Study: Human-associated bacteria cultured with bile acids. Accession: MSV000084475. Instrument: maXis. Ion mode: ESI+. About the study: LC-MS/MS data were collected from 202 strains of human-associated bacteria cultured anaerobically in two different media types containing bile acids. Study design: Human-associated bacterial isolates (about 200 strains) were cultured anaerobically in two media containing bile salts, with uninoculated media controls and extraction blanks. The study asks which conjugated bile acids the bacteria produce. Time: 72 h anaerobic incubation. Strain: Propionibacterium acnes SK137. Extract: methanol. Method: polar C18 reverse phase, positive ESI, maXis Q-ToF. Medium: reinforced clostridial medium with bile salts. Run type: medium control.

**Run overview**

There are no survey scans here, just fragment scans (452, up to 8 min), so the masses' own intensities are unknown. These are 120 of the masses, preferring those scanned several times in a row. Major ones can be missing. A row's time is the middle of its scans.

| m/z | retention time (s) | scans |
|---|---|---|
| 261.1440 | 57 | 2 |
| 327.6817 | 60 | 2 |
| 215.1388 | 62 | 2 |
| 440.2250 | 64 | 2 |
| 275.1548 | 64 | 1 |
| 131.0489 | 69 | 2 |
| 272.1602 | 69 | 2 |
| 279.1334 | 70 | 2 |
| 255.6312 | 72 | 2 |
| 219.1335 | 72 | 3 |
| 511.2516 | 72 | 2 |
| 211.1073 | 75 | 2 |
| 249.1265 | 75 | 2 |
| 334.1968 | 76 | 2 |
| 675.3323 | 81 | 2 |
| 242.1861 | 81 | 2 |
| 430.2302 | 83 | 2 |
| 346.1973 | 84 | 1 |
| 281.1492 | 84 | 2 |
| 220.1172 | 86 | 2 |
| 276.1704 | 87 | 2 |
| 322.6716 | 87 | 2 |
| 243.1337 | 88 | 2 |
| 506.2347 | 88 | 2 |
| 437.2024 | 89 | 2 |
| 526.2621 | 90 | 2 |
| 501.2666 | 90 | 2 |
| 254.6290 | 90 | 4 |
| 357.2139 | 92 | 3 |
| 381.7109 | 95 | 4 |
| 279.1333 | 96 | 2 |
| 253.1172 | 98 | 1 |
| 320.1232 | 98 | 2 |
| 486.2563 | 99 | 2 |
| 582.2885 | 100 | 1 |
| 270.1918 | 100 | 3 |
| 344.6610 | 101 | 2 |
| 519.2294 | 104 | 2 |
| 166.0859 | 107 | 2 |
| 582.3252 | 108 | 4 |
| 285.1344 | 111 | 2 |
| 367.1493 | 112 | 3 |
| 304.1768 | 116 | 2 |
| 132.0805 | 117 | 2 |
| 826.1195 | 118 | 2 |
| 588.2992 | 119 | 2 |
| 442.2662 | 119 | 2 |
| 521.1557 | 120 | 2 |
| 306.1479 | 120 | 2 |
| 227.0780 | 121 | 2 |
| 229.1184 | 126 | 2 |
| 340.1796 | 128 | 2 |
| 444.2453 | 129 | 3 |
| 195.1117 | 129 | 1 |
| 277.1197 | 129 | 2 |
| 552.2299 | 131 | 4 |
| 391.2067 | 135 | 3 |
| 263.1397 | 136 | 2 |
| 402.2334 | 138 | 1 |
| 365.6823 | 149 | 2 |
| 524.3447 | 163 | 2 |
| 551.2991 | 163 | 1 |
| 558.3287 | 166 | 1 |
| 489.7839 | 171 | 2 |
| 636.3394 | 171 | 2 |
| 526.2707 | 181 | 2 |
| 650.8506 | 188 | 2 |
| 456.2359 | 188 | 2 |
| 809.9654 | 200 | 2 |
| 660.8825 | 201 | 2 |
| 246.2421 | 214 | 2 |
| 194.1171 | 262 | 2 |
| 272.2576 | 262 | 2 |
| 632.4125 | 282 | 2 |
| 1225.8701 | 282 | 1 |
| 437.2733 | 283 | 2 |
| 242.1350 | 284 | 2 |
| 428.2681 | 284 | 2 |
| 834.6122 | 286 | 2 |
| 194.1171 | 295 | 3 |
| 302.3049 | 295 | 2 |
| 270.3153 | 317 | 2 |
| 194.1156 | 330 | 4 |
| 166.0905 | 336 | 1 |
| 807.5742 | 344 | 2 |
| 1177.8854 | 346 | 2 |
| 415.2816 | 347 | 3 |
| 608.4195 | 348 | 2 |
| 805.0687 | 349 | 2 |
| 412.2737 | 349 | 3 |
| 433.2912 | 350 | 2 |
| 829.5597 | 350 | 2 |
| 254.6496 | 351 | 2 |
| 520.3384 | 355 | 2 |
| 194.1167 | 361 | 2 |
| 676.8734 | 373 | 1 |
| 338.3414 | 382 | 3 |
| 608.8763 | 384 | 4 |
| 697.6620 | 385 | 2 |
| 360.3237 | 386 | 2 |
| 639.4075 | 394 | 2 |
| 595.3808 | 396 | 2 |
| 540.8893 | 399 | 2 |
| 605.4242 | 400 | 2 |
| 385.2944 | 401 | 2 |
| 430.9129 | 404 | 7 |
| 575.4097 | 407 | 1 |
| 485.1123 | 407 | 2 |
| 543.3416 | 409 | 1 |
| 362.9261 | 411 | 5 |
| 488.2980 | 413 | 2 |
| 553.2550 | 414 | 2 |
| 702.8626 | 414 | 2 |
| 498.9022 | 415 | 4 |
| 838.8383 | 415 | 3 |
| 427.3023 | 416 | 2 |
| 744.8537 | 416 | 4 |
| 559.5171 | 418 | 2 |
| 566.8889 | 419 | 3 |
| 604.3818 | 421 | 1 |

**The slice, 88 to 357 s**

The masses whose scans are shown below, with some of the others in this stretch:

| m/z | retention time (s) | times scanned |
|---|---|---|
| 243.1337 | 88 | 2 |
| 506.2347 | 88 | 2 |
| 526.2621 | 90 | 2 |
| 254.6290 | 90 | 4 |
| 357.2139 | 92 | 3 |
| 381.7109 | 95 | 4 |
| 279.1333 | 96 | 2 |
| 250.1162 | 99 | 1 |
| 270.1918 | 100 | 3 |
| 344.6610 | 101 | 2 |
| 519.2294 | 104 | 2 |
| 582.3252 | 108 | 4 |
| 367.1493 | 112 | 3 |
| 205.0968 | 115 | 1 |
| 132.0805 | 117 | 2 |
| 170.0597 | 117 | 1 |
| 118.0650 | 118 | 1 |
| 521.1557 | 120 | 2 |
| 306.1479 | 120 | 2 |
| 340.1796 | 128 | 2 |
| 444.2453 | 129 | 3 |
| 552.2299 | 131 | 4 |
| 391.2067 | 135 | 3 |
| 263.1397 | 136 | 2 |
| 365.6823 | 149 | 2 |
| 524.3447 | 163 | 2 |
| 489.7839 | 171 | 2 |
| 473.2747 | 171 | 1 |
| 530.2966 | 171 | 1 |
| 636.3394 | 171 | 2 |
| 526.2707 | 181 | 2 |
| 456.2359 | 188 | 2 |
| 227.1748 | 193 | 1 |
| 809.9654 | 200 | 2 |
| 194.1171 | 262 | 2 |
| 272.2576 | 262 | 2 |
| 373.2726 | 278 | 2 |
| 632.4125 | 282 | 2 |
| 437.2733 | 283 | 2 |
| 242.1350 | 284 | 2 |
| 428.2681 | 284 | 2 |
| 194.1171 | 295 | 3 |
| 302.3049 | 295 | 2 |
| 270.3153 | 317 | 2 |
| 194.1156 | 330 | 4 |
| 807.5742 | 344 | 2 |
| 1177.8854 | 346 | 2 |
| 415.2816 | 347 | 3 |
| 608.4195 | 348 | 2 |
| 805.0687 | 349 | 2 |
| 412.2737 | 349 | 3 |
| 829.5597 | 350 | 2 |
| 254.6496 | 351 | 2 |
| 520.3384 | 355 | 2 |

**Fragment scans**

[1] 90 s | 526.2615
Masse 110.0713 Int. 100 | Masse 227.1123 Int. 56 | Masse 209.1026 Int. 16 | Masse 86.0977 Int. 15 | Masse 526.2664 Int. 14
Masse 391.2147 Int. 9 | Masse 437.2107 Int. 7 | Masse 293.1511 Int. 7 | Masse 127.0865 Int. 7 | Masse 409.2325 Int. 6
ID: Ion C22H36N7O8+, likely [M+H]+ of C22H35N7O8; structure open. (p = 0.92). Likely class: Polypeptides.
Assigned peaks: 110.0713 C5H8N3+; 127.0865 C6H11N2O+; 227.1123 C8H19O7+; 293.1511 C15H21N2O4+; 526.2664 C22H36N7O8+ (precursor)
Ranked candidates for C22H35N7O8 [M+H]+: CCC(C)C(NC(=O)CNC(=O)C(N)CCC(=O)O)C(=O)NC(Cc1cnc[nH]1)C(=O)NC(C)C(=O)O (in silico), p=14%; CC(C)CC(NC(=O)CNC(=O)C(N)CCC(=O)O)C(=O)NC(Cc1cnc[nH]1)C(=O)NC(C)C(=O)O, p=8%; none of these, p=78%

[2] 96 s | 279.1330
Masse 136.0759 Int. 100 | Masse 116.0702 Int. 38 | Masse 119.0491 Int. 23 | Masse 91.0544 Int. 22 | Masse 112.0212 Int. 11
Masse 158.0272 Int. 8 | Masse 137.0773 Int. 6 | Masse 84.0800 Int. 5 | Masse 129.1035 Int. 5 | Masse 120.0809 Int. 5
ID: C14H18N2O4, [M+H]+: tyrosyl-proline or an isomer (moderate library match). NC(Cc1ccc(O)cc1)C(=O)N1CCCC1C(=O)O. (Organic acids and derivatives / Carboxylic acids and derivatives).
Assigned peaks: 91.0544 C7H7+ (C7H12N2O4 lost); 116.0702 C5H10NO2+ (C9H9NO2 lost); 119.0491 C8H7O+ (C6H12N2O3 lost); 136.0759 C8H10NO+ (C6H9NO3 lost)

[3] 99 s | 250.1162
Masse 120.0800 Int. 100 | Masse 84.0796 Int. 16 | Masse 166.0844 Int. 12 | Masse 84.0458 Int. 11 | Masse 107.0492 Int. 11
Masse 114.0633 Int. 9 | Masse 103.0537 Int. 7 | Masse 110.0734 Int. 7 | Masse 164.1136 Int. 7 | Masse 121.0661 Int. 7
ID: Ion C10H17N3NaO3+, likely [M+Na]+ of C10H17N3O3; structure open. (p = 0.90). Likely class: Carboxylic acids and derivatives. This ion alone may not settle the call.
Assigned peaks: 103.0537 C8H7+; 107.0492 C7H7O+ (C3H10N3NaO2 lost); 120.0800 C8H10N+ (C2H7N2NaO3 lost); 166.0844 C7H13NNaO2+ (C3H4N2O lost)

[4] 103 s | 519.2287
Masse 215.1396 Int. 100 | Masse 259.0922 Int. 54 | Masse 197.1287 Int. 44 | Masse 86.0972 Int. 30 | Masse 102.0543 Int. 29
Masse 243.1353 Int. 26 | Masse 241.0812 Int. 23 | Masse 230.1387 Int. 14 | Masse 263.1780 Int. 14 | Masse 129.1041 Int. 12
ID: Ion C21H35N4O11+, likely [M+H]+ of C21H34N4O11; structure open. (p = 0.92). Likely class: Polypeptides.
Assigned peaks: 86.0972 C5H12N+; 102.0543 C4H8NO2+; 197.1287 C10H17N2O2+; 215.1396 C10H19N2O3+; 230.1387 C11H20NO4+; 241.0812 C10H13N2O5+; 243.1353 C11H19N2O4+; 259.0922 C10H15N2O6+
Ranked candidates for C21H34N4O11 [M+H]+: CC(C)CC(NC(=O)C(N)CCC(=O)O)C(=O)NC(CCC(=O)O)C(=O)NC(CCC(=O)O)C(=O)O (in silico), p=9%; CCC(C)C(NC(=O)C(N)CCC(=O)O)C(=O)NC(CCC(=O)O)C(=O)NC(CCC(=O)O)C(=O)O (in silico), p=4%; none of these, p=87%

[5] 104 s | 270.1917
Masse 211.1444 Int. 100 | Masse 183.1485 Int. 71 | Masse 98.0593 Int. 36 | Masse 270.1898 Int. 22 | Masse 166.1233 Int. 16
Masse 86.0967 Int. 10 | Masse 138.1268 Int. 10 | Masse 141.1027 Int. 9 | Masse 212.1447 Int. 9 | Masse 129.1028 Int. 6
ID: Ion C12H24N5O2+, likely [M+H]+ of C12H23N5O2; structure open. (p = 0.95). Likely class: Carboxylic acids and derivatives.
Assigned peaks: 86.0967 C5H12N+ (C7H12N4O2 lost); 98.0593 C5H8NO+ (C7H16N4O lost); 129.1028 C6H13N2O+ (C6H11N3O lost); 138.1268 C9H16N+ (C3H8N4O2 lost); 141.1027 C7H13N2O+ (C5H11N3O lost); 166.1233 C10H16NO+ (C2H8N4O lost); 183.1485 C10H19N2O+ (C2H5N3O lost); 211.1444 C11H19N2O2+ (CH5N3 lost); 270.1898 C12H24N5O2+ (precursor)
Ranked candidates for C12H23N5O2 [M+H]+: cyclo(L-Leu-Arg), CC(C)CC1NC(=O)C(CCCNC(=N)N)NC1=O, p=44%; CCC(C)C1NC(=O)C(CCCNC(=N)N)NC1=O (in silico), p=7%; none of these, p=49%

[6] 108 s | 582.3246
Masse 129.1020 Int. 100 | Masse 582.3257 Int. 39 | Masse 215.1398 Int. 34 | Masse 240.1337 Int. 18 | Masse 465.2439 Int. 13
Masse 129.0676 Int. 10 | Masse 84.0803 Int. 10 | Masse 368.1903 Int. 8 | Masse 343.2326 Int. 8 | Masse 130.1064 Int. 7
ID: Ion C26H44N7O8+, likely [M+H]+ of C26H43N7O8; structure open. (p = 0.95). Likely class: Polypeptides.
Assigned peaks: 84.0803 C5H10N+; 129.1020 C6H13N2O+; 215.1398 C10H19N2O3+; 240.1337 C11H18N3O3+; 465.2439 C21H33N6O6+ (C5H11NO2 lost); 582.3257 C26H44N7O8+ (precursor)

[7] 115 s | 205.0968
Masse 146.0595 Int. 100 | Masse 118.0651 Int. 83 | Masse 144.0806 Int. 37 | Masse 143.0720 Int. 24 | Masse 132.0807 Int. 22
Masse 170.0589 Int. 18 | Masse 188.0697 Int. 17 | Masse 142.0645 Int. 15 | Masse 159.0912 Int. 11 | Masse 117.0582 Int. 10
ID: Tryptophan, C11H12N2O2, [M+H]+, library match (level 2). SMILES NC(Cc1c[nH]c2ccccc12)C(=O)O. Belongs to Organoheterocyclic compounds > Indoles and derivatives.
Assigned peaks: 117.0582 C8H7N+•; 118.0651 C8H8N+ (piece *c1c[nH]c2ccccc12); 132.0807 C9H10N+ (piece *Cc1c[nH]c2ccccc12); 142.0645 C10H8N+ (CH5NO2 lost); 143.0720 C10H9N+•; 144.0806 C10H10N+ (CH3NO2 lost); 146.0595 C9H8NO+ (C2H5NO lost); 159.0912 C10H11N2+ tryptophan immonium; 188.0697 C11H10NO2+ (NH3 lost)

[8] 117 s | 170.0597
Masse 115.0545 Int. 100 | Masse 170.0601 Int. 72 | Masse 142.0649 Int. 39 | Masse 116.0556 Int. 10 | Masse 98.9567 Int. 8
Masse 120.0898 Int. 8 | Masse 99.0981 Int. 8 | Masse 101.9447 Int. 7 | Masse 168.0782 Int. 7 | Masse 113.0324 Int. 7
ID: Ion C11H8NO+, likely [M+H]+ of C11H7NO; structure open. (p = 0.90).
Assigned peaks: 115.0545 C9H7+ (C2HNO lost); 142.0649 C10H8N+ (CO lost); 170.0601 C11H8NO+ (precursor)

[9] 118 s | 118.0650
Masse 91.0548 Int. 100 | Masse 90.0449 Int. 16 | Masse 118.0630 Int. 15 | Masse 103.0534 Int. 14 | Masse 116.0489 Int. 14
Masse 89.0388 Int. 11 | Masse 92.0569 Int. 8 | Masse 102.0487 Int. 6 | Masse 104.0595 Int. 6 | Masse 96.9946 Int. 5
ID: The ion is C8H8N+. Possibly formed in the source. (p = 1.00).
Assigned peaks: 89.0388 C7H5+ (CH3N lost); 91.0548 C7H7+ (HCN lost)

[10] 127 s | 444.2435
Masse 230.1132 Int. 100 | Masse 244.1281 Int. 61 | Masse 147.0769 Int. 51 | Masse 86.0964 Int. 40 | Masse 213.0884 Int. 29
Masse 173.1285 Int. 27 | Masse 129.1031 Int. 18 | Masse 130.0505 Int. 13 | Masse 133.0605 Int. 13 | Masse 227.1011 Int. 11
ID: Ion C19H34N5O7+, likely [M+H]+ of C19H33N5O7; structure open. (p = 0.91).
Assigned peaks: 86.0964 C5H12N+; 129.1031 C6H13N2O+; 130.0505 C5H8NO3+; 133.0605 C4H9N2O3+; 147.0769 C5H11N2O3+; 173.1285 C8H17N2O2+; 213.0884 C12H11N3O+•; 230.1132 C9H16N3O4+; 244.1281 C10H18N3O4+

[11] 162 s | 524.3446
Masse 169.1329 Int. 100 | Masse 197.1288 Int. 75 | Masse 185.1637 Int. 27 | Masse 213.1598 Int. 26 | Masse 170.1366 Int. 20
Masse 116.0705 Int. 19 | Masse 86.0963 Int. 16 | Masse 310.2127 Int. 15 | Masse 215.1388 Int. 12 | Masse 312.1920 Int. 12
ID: Ion C26H46N5O6+, likely [M+H]+ of C26H45N5O6; structure open. (p = 0.97). Likely class: Polypeptides.
Assigned peaks: 86.0963 C5H12N+; 116.0705 C5H10NO2+; 169.1329 C9H17N2O+; 197.1288 C10H17N2O2+; 213.1598 C11H21N2O2+; 215.1388 C10H19N2O3+; 310.2127 C16H28N3O3+; 312.1920 C15H26N3O4+
Ranked candidates for C26H45N5O6 [M+H]+: CC(C)CC(NC(=O)C(N)C(C)C)C(=O)N1CCCC1C(=O)NC(C(=O)N1CCCC1C(=O)O)C(C)C, p=45%; CCC(C)C(NC(=O)C(N)C(C)C)C(=O)N1CCCC1C(=O)NC(C(=O)N1CCCC1C(=O)O)C(C)C (in silico), p=5%; none of these, p=50%

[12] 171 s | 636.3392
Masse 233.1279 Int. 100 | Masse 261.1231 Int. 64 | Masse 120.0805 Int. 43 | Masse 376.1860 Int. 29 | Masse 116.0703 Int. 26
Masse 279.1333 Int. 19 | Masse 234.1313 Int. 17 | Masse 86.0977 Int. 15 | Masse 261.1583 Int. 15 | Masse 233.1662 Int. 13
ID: Ion C34H46N5O7+, likely [M+H]+ of C34H45N5O7; structure open. (p = 0.97).
Assigned peaks: 116.0703 C5H10NO2+; 120.0805 C8H10N+; 233.1279 C13H17N2O2+; 233.1662 C14H21N2O+; 261.1231 C14H17N2O3+; 279.1333 C14H19N2O4+; 376.1860 C19H26N3O5+
Ranked candidates for C34H45N5O7 [M+H]+: CCC(C)C(NC(=O)C(N)Cc1ccccc1)C(=O)N1CCCC1C(=O)NC(Cc1ccc(O)cc1)C(=O)N1CCCC1C(=O)O (in silico), p=7%; CC(C)CC(NC(=O)C(N)Cc1ccccc1)C(=O)N1CCCC1C(=O)NC(Cc1ccc(O)cc1)C(=O)N1CCCC1C(=O)O (in silico), p=5%; none of these, p=88%

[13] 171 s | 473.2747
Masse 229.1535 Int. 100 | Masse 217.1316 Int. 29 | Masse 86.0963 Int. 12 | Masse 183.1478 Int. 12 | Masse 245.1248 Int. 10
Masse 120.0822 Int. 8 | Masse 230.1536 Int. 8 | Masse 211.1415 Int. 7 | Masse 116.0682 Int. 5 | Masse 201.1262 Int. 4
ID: The ion is C25H37N4O5+. (p = 1.00). Likely class: Polypeptides.
Assigned peaks: 86.0963 C5H12N+; 229.1535 C11H21N2O3+; 230.1536 C15H20NO+; 245.1248 C9H17N4O4+

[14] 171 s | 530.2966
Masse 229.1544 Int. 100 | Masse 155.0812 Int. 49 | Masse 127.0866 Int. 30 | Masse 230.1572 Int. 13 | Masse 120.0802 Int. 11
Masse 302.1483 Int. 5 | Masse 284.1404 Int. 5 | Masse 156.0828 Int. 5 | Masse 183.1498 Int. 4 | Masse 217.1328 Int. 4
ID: Ion C27H40N5O6+, likely [M+H]+ of C27H39N5O6; structure open. (p = 0.98). Likely class: Polypeptides.
Assigned peaks: 120.0802 C8H10N+; 127.0866 C6H11N2O+; 155.0812 C7H11N2O2+; 183.1498 C10H19N2O+; 217.1328 C13H17N2O+; 229.1544 C11H21N2O3+; 302.1483 C16H20N3O3+
Ranked candidates for C27H39N5O6 [M+H]+: CCC(C)C(NC(=O)C1CCCN1C(=O)C(Cc1ccccc1)NC(=O)C1CCCN1C(=O)CN)C(=O)O, p=49%; CC(C)CC(NC(=O)C1CCCN1C(=O)C(Cc1ccccc1)NC(=O)C1CCCN1C(=O)CN)C(=O)O, p=21%; none of these, p=30%

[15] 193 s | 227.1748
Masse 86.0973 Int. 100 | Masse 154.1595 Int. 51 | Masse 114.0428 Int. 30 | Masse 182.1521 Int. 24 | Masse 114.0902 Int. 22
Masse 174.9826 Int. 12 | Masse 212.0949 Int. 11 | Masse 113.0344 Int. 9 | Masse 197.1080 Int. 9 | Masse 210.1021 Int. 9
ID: The ion is C12H23N2O2+. (p = 0.92). Likely class: Carboxylic acids and derivatives.
Assigned peaks: 86.0973 C5H12N+ (C7H11NO2 lost); 113.0344 C4H5N2O2+ (C8H18 lost); 154.1595 C10H20N+ (C2H3NO2 lost)

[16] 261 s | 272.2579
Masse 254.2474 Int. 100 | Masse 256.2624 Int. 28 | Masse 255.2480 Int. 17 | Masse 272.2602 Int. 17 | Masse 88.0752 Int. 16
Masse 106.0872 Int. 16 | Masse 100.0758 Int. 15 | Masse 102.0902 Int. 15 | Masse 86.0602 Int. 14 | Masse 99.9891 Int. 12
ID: The ion is C16H34NO2+. (p = 0.99).
Assigned peaks: 86.0602 C4H8NO+ (C12H26O lost); 88.0752 C4H10NO+ (C12H24O lost); 100.0758 C5H10NO+ (C11H24O lost); 106.0872 C4H12NO2+ (C12H22 lost); 254.2474 C16H32NO+ (H2O lost); 272.2602 C16H34NO2+ (precursor)

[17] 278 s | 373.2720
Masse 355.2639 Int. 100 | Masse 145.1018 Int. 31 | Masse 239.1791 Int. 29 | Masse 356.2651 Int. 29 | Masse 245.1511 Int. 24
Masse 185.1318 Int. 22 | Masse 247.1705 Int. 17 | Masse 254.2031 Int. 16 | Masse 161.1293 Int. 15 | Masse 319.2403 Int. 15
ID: Ion formula probably C24H37O3+. (p = 0.73). Likely class: Steroids and steroid derivatives.
Assigned peaks: 145.1018 C11H13+; 185.1318 C14H17+ (C10H20O3 lost); 239.1791 C18H23+ (C6H14O3 lost); 247.1705 C16H23O2+ (C8H14O lost); 254.2031 C19H26+•; 319.2403 C24H31+ (3 H2O lost); 355.2639 C24H35O2+ (H2O lost)

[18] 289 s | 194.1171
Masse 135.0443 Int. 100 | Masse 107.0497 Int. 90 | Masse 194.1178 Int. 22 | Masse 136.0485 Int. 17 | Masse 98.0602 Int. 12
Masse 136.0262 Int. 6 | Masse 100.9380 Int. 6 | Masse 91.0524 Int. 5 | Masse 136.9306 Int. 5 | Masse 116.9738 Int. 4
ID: The ion is C11H16NO2+. (p = 1.00).
Assigned peaks: 98.0602 C5H8NO+ (C6H8O lost); 107.0497 C7H7O+ (C4H9NO lost); 135.0443 C8H7O2+ (C3H9N lost); 194.1178 C11H16NO2+ (precursor)
Ranked candidates: (4-carboxyphenyl)methyl-trimethylazanium, C[N+](C)(C)Cc1ccc(C(=O)O)cc1 as [M]+, p=14%; 2-phenyl-2-(trimethylazaniumyl)acetate, C[N+](C)(C)C(C(=O)[O-])c1ccccc1 as [M+H]+, p=3%; C[N+](C)(C)CC(=O)c1ccc(O)cc1 as [M]+ (in silico), p=3%; none of these, p=80%

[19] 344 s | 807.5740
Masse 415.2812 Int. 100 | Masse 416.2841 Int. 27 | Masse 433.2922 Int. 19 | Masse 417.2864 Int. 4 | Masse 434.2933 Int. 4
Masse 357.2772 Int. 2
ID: The ion is C48H80NaO8+. (p = 0.97). Likely class: Steroids and steroid derivatives.
Assigned peaks: 415.2812 C24H40NaO4+

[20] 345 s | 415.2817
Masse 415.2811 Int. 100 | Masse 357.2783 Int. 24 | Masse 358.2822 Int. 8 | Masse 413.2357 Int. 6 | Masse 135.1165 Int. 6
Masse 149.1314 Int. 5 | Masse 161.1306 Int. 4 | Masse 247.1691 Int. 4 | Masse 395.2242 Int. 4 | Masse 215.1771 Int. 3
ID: Tentative: ChenoDeoxyCholic acid (C24H40O4, [M+Na]+), CC(CCC(=O)O)C1CCC2C3C(O)CC4CC(O)CCC4(C)C3CCC12C, or a close isomer. Could also be Deoxycholic acid (CC(CCC(=O)O)C1CCC2C3CCC4CC(O)CCC4(C)C3CC(O)C12C). Compound class: Lipids and lipid-like molecules / Steroids and steroid derivatives.
Assigned peaks: 135.1165 C10H15+; 247.1691 C16H23O2+ (C8H17NaO2 lost); 415.2811 C24H40NaO4+ (precursor)

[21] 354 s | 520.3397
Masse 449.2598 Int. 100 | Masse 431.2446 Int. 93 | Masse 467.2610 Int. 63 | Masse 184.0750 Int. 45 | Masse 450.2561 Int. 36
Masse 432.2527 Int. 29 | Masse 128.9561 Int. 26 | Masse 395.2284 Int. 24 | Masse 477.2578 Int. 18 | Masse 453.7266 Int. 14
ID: Lipid: LPC 18:2 (C26H50NO7P, [M+H]+). Double-bond position and branching are not determined.
Assigned peaks: 184.0750 C12H10NO+; 431.2446 C21H38NO6P+•; 432.2527 C21H39NO6P+ (C5H12O lost)

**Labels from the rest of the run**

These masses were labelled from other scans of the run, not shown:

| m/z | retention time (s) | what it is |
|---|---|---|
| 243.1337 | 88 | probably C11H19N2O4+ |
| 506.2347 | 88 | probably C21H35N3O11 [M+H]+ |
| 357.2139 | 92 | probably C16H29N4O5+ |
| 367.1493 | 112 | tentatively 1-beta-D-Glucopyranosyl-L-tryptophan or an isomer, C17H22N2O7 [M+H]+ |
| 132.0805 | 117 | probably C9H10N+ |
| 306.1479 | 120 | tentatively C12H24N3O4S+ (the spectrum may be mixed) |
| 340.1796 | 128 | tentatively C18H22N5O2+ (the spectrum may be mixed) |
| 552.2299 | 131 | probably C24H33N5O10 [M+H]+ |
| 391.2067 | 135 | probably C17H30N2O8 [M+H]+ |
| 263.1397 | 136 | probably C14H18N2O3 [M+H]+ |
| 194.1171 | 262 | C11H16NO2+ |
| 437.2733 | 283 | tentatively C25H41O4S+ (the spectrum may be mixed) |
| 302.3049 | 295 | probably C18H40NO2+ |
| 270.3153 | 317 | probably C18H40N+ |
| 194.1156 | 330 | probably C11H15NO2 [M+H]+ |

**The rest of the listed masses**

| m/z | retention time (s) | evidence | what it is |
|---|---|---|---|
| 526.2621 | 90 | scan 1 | probably C22H35N7O8 [M+H]+ |
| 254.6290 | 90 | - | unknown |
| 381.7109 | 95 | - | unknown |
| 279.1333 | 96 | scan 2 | tentatively tyrosyl-proline or an isomer, C14H18N2O4 [M+H]+ |
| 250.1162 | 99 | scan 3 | probably C10H17N3O3 [M+Na]+ |
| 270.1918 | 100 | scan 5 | probably C12H23N5O2 [M+H]+ |
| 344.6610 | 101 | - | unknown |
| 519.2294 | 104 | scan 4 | probably C21H34N4O11 [M+H]+ |
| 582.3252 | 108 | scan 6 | probably C26H43N7O8 [M+H]+ |
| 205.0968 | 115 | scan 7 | putatively Tryptophan, C11H12N2O2 [M+H]+ |
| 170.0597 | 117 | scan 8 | probably C11H7NO [M+H]+ |
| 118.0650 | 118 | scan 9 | C8H8N+ |
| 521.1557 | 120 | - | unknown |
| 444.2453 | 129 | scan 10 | probably C19H33N5O7 [M+H]+ |
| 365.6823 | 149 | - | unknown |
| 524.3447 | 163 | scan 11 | probably C26H45N5O6 [M+H]+ |
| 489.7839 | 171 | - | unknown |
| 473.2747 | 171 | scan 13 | C25H37N4O5+ |
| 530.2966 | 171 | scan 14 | probably C27H39N5O6 [M+H]+ |
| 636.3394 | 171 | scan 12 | probably C34H45N5O7 [M+H]+ |
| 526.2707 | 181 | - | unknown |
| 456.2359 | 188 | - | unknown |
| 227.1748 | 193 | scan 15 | C12H23N2O2+ |
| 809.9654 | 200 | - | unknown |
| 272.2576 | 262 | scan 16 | C16H34NO2+ |
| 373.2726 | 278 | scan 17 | tentatively C24H37O3+ |
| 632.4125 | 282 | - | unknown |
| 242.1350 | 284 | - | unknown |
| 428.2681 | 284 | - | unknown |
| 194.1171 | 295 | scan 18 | C11H16NO2+ |
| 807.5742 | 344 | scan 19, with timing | probably [2M+Na]+ of the molecule that gives 415.2816 (tentatively ChenoDeoxyCholic acid or an isomer) |
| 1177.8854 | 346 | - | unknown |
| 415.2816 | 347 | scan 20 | tentatively ChenoDeoxyCholic acid or an isomer, C24H40O4 [M+Na]+ |
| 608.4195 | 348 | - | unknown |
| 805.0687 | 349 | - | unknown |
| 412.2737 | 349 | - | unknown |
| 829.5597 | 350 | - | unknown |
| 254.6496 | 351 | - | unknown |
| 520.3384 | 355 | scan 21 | LPC 18:2, C26H50NO7P [M+H]+ |

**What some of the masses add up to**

- At 347 s, 2 masses probably come from one molecule, tentatively ChenoDeoxyCholic acid or an isomer (C24H40O4): 415.2816 [M+Na]+ and 807.5742 [2M+Na]+.